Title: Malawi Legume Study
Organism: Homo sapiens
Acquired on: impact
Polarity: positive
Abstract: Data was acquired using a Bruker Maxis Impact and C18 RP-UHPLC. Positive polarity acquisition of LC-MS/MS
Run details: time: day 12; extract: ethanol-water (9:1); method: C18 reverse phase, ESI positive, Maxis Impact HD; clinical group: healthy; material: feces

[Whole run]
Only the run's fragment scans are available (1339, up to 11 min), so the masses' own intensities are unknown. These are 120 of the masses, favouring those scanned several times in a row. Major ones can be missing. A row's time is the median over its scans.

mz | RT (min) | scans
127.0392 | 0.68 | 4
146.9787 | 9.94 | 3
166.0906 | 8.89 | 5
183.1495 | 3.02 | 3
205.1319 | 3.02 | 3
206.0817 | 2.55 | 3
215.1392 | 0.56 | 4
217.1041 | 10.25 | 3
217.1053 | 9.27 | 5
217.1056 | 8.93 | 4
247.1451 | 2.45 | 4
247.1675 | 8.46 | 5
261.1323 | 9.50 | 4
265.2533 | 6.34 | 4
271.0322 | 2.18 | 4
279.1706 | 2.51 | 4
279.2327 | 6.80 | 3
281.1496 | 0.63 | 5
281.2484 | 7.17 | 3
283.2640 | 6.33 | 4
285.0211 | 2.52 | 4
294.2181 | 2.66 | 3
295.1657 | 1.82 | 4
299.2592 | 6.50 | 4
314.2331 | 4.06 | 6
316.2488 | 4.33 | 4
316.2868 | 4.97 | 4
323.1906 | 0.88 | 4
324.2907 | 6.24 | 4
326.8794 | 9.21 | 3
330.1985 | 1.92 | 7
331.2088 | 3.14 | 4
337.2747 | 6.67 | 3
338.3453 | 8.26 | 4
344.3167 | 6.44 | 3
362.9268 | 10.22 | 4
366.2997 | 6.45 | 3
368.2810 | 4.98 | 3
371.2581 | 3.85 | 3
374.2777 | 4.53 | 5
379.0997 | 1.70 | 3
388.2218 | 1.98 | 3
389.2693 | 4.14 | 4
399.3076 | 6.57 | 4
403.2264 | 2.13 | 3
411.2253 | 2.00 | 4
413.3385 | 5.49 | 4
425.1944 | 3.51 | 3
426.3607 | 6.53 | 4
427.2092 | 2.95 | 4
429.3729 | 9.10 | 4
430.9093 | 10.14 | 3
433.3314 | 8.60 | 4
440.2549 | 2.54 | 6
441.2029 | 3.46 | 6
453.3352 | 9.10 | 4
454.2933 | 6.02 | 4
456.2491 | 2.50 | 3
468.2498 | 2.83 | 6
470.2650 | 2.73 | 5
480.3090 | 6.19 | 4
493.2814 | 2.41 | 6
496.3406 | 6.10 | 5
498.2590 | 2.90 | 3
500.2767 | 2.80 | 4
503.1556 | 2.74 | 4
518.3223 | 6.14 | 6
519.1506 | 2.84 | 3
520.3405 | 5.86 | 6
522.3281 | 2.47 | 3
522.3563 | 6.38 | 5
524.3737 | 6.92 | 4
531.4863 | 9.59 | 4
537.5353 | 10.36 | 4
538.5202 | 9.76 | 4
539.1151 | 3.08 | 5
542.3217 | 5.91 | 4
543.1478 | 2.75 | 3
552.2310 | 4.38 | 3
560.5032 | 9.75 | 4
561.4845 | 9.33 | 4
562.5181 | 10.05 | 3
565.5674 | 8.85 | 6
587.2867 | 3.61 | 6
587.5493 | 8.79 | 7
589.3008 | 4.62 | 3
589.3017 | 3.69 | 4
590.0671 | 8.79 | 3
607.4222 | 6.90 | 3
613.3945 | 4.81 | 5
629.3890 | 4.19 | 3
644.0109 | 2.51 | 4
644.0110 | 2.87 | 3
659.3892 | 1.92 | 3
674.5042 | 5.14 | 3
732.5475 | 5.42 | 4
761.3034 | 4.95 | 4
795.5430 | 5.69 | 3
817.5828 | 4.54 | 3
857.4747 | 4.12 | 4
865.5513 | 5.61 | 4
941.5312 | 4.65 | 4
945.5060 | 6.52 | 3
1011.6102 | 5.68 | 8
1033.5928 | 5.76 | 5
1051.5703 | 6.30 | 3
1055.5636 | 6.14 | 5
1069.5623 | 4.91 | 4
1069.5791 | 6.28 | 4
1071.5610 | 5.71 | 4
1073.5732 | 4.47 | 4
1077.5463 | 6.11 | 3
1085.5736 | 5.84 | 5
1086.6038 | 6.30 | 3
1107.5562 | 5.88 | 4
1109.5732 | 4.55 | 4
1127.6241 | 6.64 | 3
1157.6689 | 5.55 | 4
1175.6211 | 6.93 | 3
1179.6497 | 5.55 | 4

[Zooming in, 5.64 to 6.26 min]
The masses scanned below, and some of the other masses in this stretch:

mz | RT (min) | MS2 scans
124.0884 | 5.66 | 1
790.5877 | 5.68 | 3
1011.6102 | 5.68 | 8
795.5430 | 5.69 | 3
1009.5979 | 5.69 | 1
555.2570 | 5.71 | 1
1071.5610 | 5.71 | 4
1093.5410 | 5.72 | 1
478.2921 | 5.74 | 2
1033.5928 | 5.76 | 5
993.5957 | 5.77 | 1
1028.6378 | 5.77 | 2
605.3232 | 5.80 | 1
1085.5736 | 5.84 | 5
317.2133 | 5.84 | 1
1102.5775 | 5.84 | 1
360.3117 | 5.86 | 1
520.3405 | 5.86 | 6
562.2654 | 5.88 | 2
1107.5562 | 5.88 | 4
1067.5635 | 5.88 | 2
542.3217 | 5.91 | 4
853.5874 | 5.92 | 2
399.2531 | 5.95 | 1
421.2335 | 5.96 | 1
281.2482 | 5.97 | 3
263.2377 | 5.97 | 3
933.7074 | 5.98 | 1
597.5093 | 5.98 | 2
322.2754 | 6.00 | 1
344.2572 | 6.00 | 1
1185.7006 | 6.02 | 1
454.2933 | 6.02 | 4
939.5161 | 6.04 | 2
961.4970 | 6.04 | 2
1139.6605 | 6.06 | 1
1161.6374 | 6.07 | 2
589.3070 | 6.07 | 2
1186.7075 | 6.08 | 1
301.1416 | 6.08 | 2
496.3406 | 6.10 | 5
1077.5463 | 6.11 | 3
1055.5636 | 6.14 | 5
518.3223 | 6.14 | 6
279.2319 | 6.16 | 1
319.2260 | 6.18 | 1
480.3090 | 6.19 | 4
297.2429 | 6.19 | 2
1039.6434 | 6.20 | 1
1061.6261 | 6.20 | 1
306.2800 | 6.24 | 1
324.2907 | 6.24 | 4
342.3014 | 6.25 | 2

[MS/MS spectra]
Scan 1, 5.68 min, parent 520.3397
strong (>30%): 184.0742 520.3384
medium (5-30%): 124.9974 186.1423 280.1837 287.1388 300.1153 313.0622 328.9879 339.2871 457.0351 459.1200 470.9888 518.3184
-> Tentatively the lipid LPC 18:2 (C26H50NO7P, [M+H]+).
Fragment ions: 520.3384 = precursor; 339.2871 = C21H39O3+ (loss of C5H12NO4P); 287.1388 = C14H24O4P+

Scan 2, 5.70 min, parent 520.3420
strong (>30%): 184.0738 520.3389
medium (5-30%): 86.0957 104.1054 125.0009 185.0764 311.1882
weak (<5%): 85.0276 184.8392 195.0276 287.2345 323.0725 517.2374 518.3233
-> Likely formula C26H50NO7P ([M+H]+, ion C26H51NO7P+). This scan alone may not settle the call.
Fragment ions: 520.3389 = precursor; 184.0738 = C5H15NO4P+; 125.0009 = C2H6O4P+; 86.0957 = C5H12N+

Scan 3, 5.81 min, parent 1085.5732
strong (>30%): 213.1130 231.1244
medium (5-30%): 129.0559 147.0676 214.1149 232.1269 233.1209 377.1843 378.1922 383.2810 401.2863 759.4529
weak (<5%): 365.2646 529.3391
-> Likely formula C51H88O24 ([M+H]+, ion C51H89O24+).
Fragment ions: 759.4529 = C39H67O14+; 401.2863 = C29H37O+; 383.2810 = C22H39O5+; 231.1244 = C11H19O5+; 213.1130 = C11H17O4+; 129.0559 = C6H9O3+

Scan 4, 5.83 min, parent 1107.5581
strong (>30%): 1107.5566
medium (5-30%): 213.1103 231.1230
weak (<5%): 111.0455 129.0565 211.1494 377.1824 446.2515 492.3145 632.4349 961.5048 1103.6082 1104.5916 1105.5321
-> Elutes with scan 3, and together they fit one molecule, C51H88O24, as [M+H]+ there and [M+Na]+ here. So this ion is probably C51H88NaO24+.

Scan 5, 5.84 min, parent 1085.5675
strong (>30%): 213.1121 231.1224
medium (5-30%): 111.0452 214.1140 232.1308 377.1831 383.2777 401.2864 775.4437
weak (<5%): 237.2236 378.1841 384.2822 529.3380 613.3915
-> Likely formula C51H88O24 ([M+H]+, ion C51H89O24+). Likely class: Organooxygen compounds.
Fragment ions: 775.4437 = C39H67O15+; 613.3915 = C33H57O10+; 401.2864 = C29H37O+; 383.2777 = C22H39O5+; 377.1831 = C17H29O9+; 231.1224 = C11H19O5+; 213.1121 = C11H17O4+; 111.0452 = C6H7O2+

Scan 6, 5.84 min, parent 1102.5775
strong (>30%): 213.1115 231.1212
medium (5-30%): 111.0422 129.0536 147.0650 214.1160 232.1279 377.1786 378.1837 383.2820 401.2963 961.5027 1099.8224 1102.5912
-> Tentative composition C54H88NO22+.
Fragment ions: 1102.5912 = precursor; 961.5027 = C47H77O20+ (loss of C7H11NO2); 377.1786 = C17H29O9+; 231.1212 = C11H19O5+; 213.1115 = C11H17O4+; 147.0650 = C6H11O4+; 129.0536 = C6H9O3+
Chance of each structure for C54H84O22 [M+NH4]+: 0.22 ciwujianoside D2, C=C1CCC2(C(=O)OC3OC(COC4OC(COC(C)=O)C(OC5OC(C)C(O)C(O)C5O)C(O)C4O)C(O)C(O)C3O)CCC3(C)C(=CCC4C5(C)CCC(OC6OCC(O)C(O)C6O)C(C)(C)C5CCC43C)C2C1; 0.07 CC(=O)OCC12C(OC(C)=O)CC(C)(C)CC1C1=CCC3C4(C)CCC(OC5OC(C(=O)O)C(O)C(O)C5OC5OC(CO)C(O)C(O)C5OC5OC(C)C(O)C(O)C5O)C(C)(C)C4CCC3(C)C1(C)CC2OC(C)=O; 0.06 Aesculioside IIj, CC=C(C)C(=O)OC1C(OC(C)=O)C2(CO)C(O)CC3(C)C(=CCC4C5(C)CCC(OC6OC(C(=O)O)C(O)C(OC7OC(CO)C(O)C7O)C6OC6OC(CO)C(O)C(O)C6O)C(C)(C)C5CCC43C)C2CC1(C)C; 0.65 something else

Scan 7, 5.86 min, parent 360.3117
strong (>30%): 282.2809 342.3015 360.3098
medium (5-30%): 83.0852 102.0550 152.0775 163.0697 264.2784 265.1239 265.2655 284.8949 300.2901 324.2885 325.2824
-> The ion is C20H42NO4+.
Fragment ions: 360.3098 = precursor; 342.3015 = C20H40NO3+ (loss of H2O); 324.2885 = C20H38NO2+ (loss of 2 H2O); 300.2901 = C18H38NO2+ (loss of C2H4O2); 282.2809 = C18H36NO+ (loss of C2H6O3); 102.0550 = C4H8NO2+; 83.0852 = C6H11+

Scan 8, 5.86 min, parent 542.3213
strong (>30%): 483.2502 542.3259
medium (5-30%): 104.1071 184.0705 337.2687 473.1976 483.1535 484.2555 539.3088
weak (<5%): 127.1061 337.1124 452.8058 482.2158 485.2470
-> Elutes with scan 1, and together they fit one molecule, C26H50NO7P, as [M+H]+ there and [M+Na]+ here. Tentatively the lipid LPC 18:2 (C26H50NO7P, [M+Na]+).
Fragment ions: 542.3259 = precursor; 483.2502 = C23H41NaO7P+ (loss of C3H9N); 337.2687 = C19H38NaO3+; 104.1071 = C5H14NO+

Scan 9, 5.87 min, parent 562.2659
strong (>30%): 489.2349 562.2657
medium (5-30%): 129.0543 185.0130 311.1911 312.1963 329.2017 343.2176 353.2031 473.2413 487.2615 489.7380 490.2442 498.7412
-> Unassigned.

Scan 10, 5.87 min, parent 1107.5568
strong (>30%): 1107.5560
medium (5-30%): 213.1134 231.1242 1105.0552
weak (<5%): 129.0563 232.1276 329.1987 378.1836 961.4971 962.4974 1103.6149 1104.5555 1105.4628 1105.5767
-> Comes out with scan 3, and together they fit one molecule, C51H88O24, as [M+H]+ there and [M+Na]+ here. So this ion is probably C51H88NaO24+.
Fragment ions: 1107.5560 = precursor; 961.4971 = C45H78NaO20+ (loss of C6H10O4); 231.1242 = C11H19O5+; 213.1134 = C11H17O4+

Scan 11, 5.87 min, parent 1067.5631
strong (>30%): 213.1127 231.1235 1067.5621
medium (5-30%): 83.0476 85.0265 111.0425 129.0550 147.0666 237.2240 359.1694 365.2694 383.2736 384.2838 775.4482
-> Comes out with scan 3, and the two masses fit one molecule, C51H88O24, as [M+H]+ there and [M+H-H2O]+ here. Going by this scan only: [M+H]+ of C51H86O23; a weak lead is CC(CCC1(O)OC2CC3C4CCC5CC(OC6OC(CO)C(OC7OC(C)C(O)C(O)C7O)C(O)C6OC6OC(CO)C(O)C(O)C6O)CCC5(C)C4CCC3(C)C2C1C)COC1OC(CO)C(O)C(O)C1O or something close to it. Likely class: Steroids and steroid derivatives.
Fragment ions: 1067.5621 = precursor; 775.4482 = C39H67O15+; 383.2736 = C29H35+; 365.2694 = C22H37O4+; 359.1694 = C17H27O8+; 231.1235 = C11H19O5+; 213.1127 = C11H17O4+; 129.0550 = C6H9O3+

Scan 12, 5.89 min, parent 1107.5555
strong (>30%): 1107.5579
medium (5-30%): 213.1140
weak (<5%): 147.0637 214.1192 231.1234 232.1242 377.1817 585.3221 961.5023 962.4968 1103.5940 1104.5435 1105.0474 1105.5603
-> Elutes with scan 3, and together they fit one molecule, C51H88O24, as [M+H]+ there and [M+Na]+ here. So this ion is probably C51H88NaO24+.

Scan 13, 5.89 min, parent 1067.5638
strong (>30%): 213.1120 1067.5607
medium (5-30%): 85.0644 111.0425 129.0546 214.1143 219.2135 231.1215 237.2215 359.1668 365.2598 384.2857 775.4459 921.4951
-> Appears at about the same time as scan 3, and together they fit one molecule, C51H88O24, as [M+H]+ there and [M+H-H2O]+ here. Going by this scan only: [M+H]+ of C51H86O23; a weak lead is CC(CCC1(O)OC2CC3C4CCC5CC(OC6OC(CO)C(OC7OC(C)C(O)C(O)C7O)C(O)C6OC6OC(CO)C(O)C(O)C6O)CCC5(C)C4CCC3(C)C2C1C)COC1OC(CO)C(O)C(O)C1O or something close to it.
Fragment ions: 1067.5607 = precursor; 921.4951 = C41H77O22+ (loss of C10H10O); 775.4459 = C39H67O15+; 359.1668 = C24H23O3+; 237.2215 = C16H29O+; 231.1215 = C11H19O5+; 213.1120 = C11H17O4+; 129.0546 = C6H9O3+; 85.0644 = C5H9O+
Chance of each structure for C51H86O23 [M+H]+: 0.14 CC(CCC1(O)OC2CC3C4CCC5CC(OC6OC(CO)C(OC7OC(C)C(O)C(O)C7O)C(O)C6OC6OC(CO)C(O)C(O)C6O)CCC5(C)C4CCC3(C)C2C1C)COC1OC(CO)C(O)C(O)C1O; 0.07 CC(CCC1(O)OC2CC3C4CCC5CC(OC6OC(CO)C(OC7OC(CO)C(O)C(O)C7OC7OC(C)C(O)C(O)C7O)C(O)C6O)CCC5(C)C4CCC3(C)C2C1C)COC1OC(CO)C(O)C(O)C1O; 0.07 Melongoside P, CC(CCC1(O)OC2CC3C4CCC5CC(OC6OC(CO)C(O)C(OC7OC(C)C(O)C(O)C7O)C6OC6OC(CO)C(O)C(O)C6O)CCC5(C)C4CCC3(C)C2C1C)COC1OC(CO)C(O)C(O)C1O; 0.06 CC(CCC1(O)OC2CC3C4CCC5CC(OC6OC(CO)C(OC7OC(O)C(O)C(O)C7CO)C(O)C6OC6OC(C)C(O)C(O)C6O)CCC5(C)C4CCC3(C)C2C1C)COC1OC(CO)C(O)C(O)C1O; 0.06 CC(CCC1(O)OC2CC3C4CCC5CC(OC6OC(CO)C(OC7OC(CO)C(O)C(O)C7O)C(O)C6OC6OC(C)C(O)C(O)C6O)CCC5(C)C4CCC3(C)C2C1C)COC1OC(CO)C(O)C(O)C1O; 0.60 something else

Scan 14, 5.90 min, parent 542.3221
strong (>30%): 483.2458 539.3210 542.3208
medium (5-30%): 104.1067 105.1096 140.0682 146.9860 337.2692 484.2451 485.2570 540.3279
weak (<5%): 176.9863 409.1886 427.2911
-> This mass peaks at the same time as that of scan 1, and together they fit one molecule, C26H50NO7P, as [M+H]+ there and [M+Na]+ here. Tentatively the lipid LPC 18:2 (C26H50NO7P, [M+Na]+).
Fragment ions: 542.3208 = precursor; 484.2451 = C22H40NNaO7P+ (loss of C4H10); 483.2458 = C23H41NaO7P+ (loss of C3H9N); 337.2692 = C19H38NaO3+; 140.0682 = C5H11NNaO2+; 104.1067 = C5H14NO+

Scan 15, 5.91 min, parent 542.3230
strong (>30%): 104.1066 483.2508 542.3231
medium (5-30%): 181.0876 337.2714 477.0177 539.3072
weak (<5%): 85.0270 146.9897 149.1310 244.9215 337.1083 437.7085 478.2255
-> This mass peaks at the same time as that of scan 1, and together they fit one molecule, C26H50NO7P, as [M+H]+ there and [M+Na]+ here. Likely the lipid LPC 18:2 (C26H50NO7P, [M+Na]+). Another ion of the same compound would help confirm this.
Fragment ions: 542.3231 = precursor; 483.2508 = C23H41NaO7P+ (loss of C3H9N); 104.1066 = C5H14NO+; 85.0270 = C2H6NaO2+

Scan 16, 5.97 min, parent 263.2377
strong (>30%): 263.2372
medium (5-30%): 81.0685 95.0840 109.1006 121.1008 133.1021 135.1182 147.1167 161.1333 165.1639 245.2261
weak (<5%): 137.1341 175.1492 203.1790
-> Likely formula C18H32O2 ([M+H-H2O]+, ion C18H31O+).
Fragment ions: 263.2372 = precursor; 245.2261 = C18H29+ (loss of H2O); 203.1790 = C15H23+ (loss of C3H8O); 175.1492 = C13H19+ (loss of C5H12O); 165.1639 = C12H21+ (loss of C6H10O); 161.1333 = C12H17+ (loss of C6H14O); 147.1167 = C11H15+ (loss of C7H16O); 133.1021 = C10H13+ (loss of C8H18O); 121.1008 = C9H13+ (loss of C9H18O); 109.1006 = C8H13+ (loss of C10H18O)

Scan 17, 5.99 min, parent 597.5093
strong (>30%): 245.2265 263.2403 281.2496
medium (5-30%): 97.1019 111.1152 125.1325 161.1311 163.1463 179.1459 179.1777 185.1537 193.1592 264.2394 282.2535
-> The ion is C36H69O6+.

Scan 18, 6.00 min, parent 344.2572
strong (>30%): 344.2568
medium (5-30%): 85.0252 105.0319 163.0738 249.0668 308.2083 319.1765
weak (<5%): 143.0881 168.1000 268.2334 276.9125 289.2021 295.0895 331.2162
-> The ion is C20H35NNaO2+. Another ion of the same compound would help confirm this.
Fragment ions: 344.2568 = precursor; 168.1000 = C7H15NNaO2+ (loss of C13H20); 163.0738 = C8H12NaO2+ (loss of C12H23N); 105.0319 = C5H6NaO+; 85.0252 = C2H6NaO2+

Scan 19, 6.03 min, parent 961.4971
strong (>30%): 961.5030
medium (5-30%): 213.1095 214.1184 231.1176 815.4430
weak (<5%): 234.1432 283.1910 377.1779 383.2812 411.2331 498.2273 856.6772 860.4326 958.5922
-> Likely formula C45H78O20 ([M+Na]+, ion C45H78NaO20+). Another ion of the same compound would help confirm this.
Fragment ions: 961.5030 = precursor; 860.4326 = C40H69NaO18+•; 383.2812 = C22H39O5+; 283.1910 = C16H27O4+; 231.1176 = C18H15+; 213.1095 = C9H18NaO4+

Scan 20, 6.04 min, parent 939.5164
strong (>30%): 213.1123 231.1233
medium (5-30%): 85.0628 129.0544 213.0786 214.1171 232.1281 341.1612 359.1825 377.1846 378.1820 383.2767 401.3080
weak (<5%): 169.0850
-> Comes out with scan 19, and together they fit one molecule, C45H78O20, as [M+Na]+ there and [M+H]+ here. The ion is then C45H79O20+.
Fragment ions: 401.3080 = C26H41O3+; 383.2767 = C22H39O5+; 359.1825 = C21H27O5+; 341.1612 = C17H25O7+; 231.1233 = C11H19O5+; 213.1123 = C11H17O4+; 169.0850 = C9H13O3+; 129.0544 = C6H9O3+

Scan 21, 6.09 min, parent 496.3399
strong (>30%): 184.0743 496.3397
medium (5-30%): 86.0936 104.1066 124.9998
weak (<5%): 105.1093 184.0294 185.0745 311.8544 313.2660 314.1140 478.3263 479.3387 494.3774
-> Level 3: LPC 16:0 | C24H50NO7P | [M+H]+.
Fragment ions: 496.3397 = precursor; 478.3263 = C24H49NO6P+ (loss of H2O); 124.9998 = C2H6O4P+; 104.1066 = C5H14NO+

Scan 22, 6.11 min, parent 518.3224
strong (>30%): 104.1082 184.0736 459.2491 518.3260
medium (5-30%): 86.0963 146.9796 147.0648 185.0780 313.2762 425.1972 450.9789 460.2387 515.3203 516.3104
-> Comes out with scan 21, and together they fit one molecule, C24H50NO7P, as [M+H]+ there and [M+Na]+ here. That would make the ion C24H50NNaO7P+.
Fragment ions: 518.3260 = precursor; 459.2491 = C21H41NaO7P+ (loss of C3H9N); 147.0648 = C6H11O4+; 104.1082 = C5H14NO+; 86.0963 = C5H12N+

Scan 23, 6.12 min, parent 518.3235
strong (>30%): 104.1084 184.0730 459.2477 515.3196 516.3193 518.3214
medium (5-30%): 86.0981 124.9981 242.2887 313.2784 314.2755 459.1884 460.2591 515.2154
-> Comes out with scan 21, and together they fit one molecule, C24H50NO7P, as [M+H]+ there and [M+Na]+ here. That would make the ion C24H50NNaO7P+.

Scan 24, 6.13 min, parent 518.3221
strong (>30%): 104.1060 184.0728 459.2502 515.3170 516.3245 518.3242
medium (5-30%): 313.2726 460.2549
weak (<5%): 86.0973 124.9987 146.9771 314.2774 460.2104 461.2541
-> Appears at about the same time as scan 21, and the two masses fit one molecule, C24H50NO7P, as [M+H]+ there and [M+Na]+ here. Tentatively the lipid LPC 16:0 (C24H50NO7P, [M+Na]+).
Fragment ions: 518.3242 = precursor; 459.2502 = C21H41NaO7P+ (loss of C3H9N); 313.2726 = C19H37O3+; 104.1060 = C5H14NO+; 86.0973 = C5H12N+

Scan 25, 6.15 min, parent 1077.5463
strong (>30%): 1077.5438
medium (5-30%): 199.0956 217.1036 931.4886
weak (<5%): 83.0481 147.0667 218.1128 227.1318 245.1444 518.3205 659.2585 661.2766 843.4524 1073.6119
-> Mass differences fit C6H10O4 to 931.4886.

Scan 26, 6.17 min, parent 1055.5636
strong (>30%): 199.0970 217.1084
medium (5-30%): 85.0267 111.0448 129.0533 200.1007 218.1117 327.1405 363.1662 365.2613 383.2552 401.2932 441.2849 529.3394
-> By mass alone: 111.0448 C6H7O2+.

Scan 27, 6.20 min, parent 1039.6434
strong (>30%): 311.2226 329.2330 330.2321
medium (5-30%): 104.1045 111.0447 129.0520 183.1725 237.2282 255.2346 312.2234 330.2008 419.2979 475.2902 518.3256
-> By mass alone: 111.0447 C6H7O2+.

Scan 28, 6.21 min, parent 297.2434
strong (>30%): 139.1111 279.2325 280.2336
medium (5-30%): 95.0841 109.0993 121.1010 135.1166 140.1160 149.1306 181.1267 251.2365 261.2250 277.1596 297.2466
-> The ion is C18H33O3+. This scan alone may not settle the call.
Fragment ions: 279.2325 = C18H31O2+ (loss of H2O); 251.2365 = C17H31O+ (loss of CH2O2); 139.1111 = C9H15O+ (loss of C9H18O2); 135.1166 = C10H15+ (loss of C8H18O3); 121.1010 = C9H13+ (loss of C9H20O3)

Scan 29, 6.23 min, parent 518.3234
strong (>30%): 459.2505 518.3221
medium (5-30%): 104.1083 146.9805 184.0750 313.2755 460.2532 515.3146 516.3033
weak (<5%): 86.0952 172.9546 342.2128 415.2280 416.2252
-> Appears at about the same time as scan 21, and the two masses fit one molecule, C24H50NO7P, as [M+H]+ there and [M+Na]+ here. Likely the lipid LPC 16:0 (C24H50NO7P, [M+Na]+).
Fragment ions: 518.3221 = precursor; 459.2505 = C21H41NaO7P+ (loss of C3H9N); 313.2755 = C19H37O3+; 184.0750 = C12H10NO+; 146.9805 = C2H5NaO4P+; 86.0952 = C5H12N+

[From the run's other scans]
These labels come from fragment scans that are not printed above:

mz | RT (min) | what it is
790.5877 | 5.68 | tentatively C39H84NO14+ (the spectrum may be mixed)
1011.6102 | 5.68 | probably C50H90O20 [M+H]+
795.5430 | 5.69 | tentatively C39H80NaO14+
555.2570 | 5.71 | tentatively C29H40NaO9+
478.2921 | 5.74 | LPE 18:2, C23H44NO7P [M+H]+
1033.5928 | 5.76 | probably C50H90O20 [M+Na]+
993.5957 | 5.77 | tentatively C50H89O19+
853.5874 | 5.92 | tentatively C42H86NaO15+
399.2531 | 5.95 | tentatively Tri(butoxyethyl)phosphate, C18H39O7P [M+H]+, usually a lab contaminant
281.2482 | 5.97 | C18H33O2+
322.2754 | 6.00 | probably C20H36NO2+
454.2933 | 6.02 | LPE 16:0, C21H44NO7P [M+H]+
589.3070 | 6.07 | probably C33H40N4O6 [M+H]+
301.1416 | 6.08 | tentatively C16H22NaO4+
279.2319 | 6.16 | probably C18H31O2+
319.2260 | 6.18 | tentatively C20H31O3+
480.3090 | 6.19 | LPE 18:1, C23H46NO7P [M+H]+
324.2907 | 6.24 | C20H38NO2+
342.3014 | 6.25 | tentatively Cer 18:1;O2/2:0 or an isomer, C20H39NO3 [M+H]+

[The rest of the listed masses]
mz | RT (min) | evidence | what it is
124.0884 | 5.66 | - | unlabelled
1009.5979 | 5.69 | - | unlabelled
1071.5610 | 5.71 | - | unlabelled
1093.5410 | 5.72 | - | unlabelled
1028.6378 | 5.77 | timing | probably [M+NH4]+ of the molecule that gives 1033.5928 (C50H90O20)
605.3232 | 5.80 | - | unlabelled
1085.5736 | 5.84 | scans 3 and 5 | probably C51H88O24 [M+H]+
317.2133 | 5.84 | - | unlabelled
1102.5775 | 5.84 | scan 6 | tentatively C54H88NO22+
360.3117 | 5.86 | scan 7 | C20H42NO4+
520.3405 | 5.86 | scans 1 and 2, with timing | probably [M+H]+ of the molecule that gives 542.3217 (likely LPC 18:2)
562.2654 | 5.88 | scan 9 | unlabelled
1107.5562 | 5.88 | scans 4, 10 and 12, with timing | probably [M+Na]+ of the molecule that gives 1085.5736 (C51H88O24)
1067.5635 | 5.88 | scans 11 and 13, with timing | tentatively CC(CCC1(O)OC2CC3C4CCC5CC(OC6OC(CO)C(OC7OC(C)C(O)C(O)C7O)C(O)C6OC6OC(CO)C(O)C(O)C6O)CCC5(C)C4CCC3(C)C2C1C)COC1OC(CO)C(O)C(O)C1O or an isomer, C51H86O23 [M+H]+, though it may just be [M+H-H2O]+ of the molecule that gives 1085.5736 (C51H88O24)
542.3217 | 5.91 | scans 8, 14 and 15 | likely LPC 18:2, C26H50NO7P [M+Na]+
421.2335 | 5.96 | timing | probably [M+Na]+ of the molecule that gives 399.2531 (tentatively Tri(butoxyethyl)phosphate), usually a lab contaminant
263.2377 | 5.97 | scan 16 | probably C18H32O2 [M+H-H2O]+
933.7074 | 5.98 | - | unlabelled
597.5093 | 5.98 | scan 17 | probably C36H69O6+
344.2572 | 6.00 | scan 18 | probably C20H35NNaO2+
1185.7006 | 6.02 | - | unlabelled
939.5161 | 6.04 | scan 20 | probably C45H78O20 [M+H]+
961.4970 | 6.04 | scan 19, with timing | probably [M+Na]+ of the molecule that gives 939.5161 (C45H78O20)
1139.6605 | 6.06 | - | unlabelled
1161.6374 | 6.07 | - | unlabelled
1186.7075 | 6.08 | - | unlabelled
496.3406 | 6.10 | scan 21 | LPC 16:0, C24H50NO7P [M+H]+
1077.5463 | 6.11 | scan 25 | unlabelled
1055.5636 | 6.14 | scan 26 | unlabelled
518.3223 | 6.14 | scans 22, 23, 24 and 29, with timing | probably [M+Na]+ of the molecule that gives 496.3406 (LPC 16:0)
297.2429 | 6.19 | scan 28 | probably C18H33O3+
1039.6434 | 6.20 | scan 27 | unlabelled
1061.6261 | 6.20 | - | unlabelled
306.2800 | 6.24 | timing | probably [M+H-2H2O]+ of the molecule that gives 342.3014 (tentatively Cer 18:1;O2/2:0 or an isomer)

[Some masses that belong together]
- At 5.76 min, 2 masses probably come from one molecule, C50H90O20: 1033.5928 [M+Na]+ and 1028.6378 [M+NH4]+.
- At 5.84 min, 2 masses probably come from one molecule, C51H88O24: 1085.5736 [M+H]+ and 1107.5562 [M+Na]+.
- At 5.91 min, 2 masses probably come from one molecule, likely LPC 18:2 (C26H50NO7P): 542.3217 [M+Na]+ and 520.3405 [M+H]+.
- At 5.95 min, 2 masses probably come from one molecule, tentatively Tri(butoxyethyl)phosphate (C18H39O7P), usually a lab contaminant: 399.2531 [M+H]+ and 421.2335 [M+Na]+.
- At 6.04 min, 2 masses probably come from one molecule, C45H78O20: 939.5161 [M+H]+ and 961.4970 [M+Na]+.
- At 6.10 min, 2 masses probably come from one molecule, LPC 16:0 (C24H50NO7P): 496.3406 [M+H]+ and 518.3223 [M+Na]+.
- At 6.25 min, 2 masses probably come from one molecule, tentatively Cer 18:1;O2/2:0 or an isomer (C20H39NO3): 342.3014 [M+H]+ and 306.2800 [M+H-2H2O]+.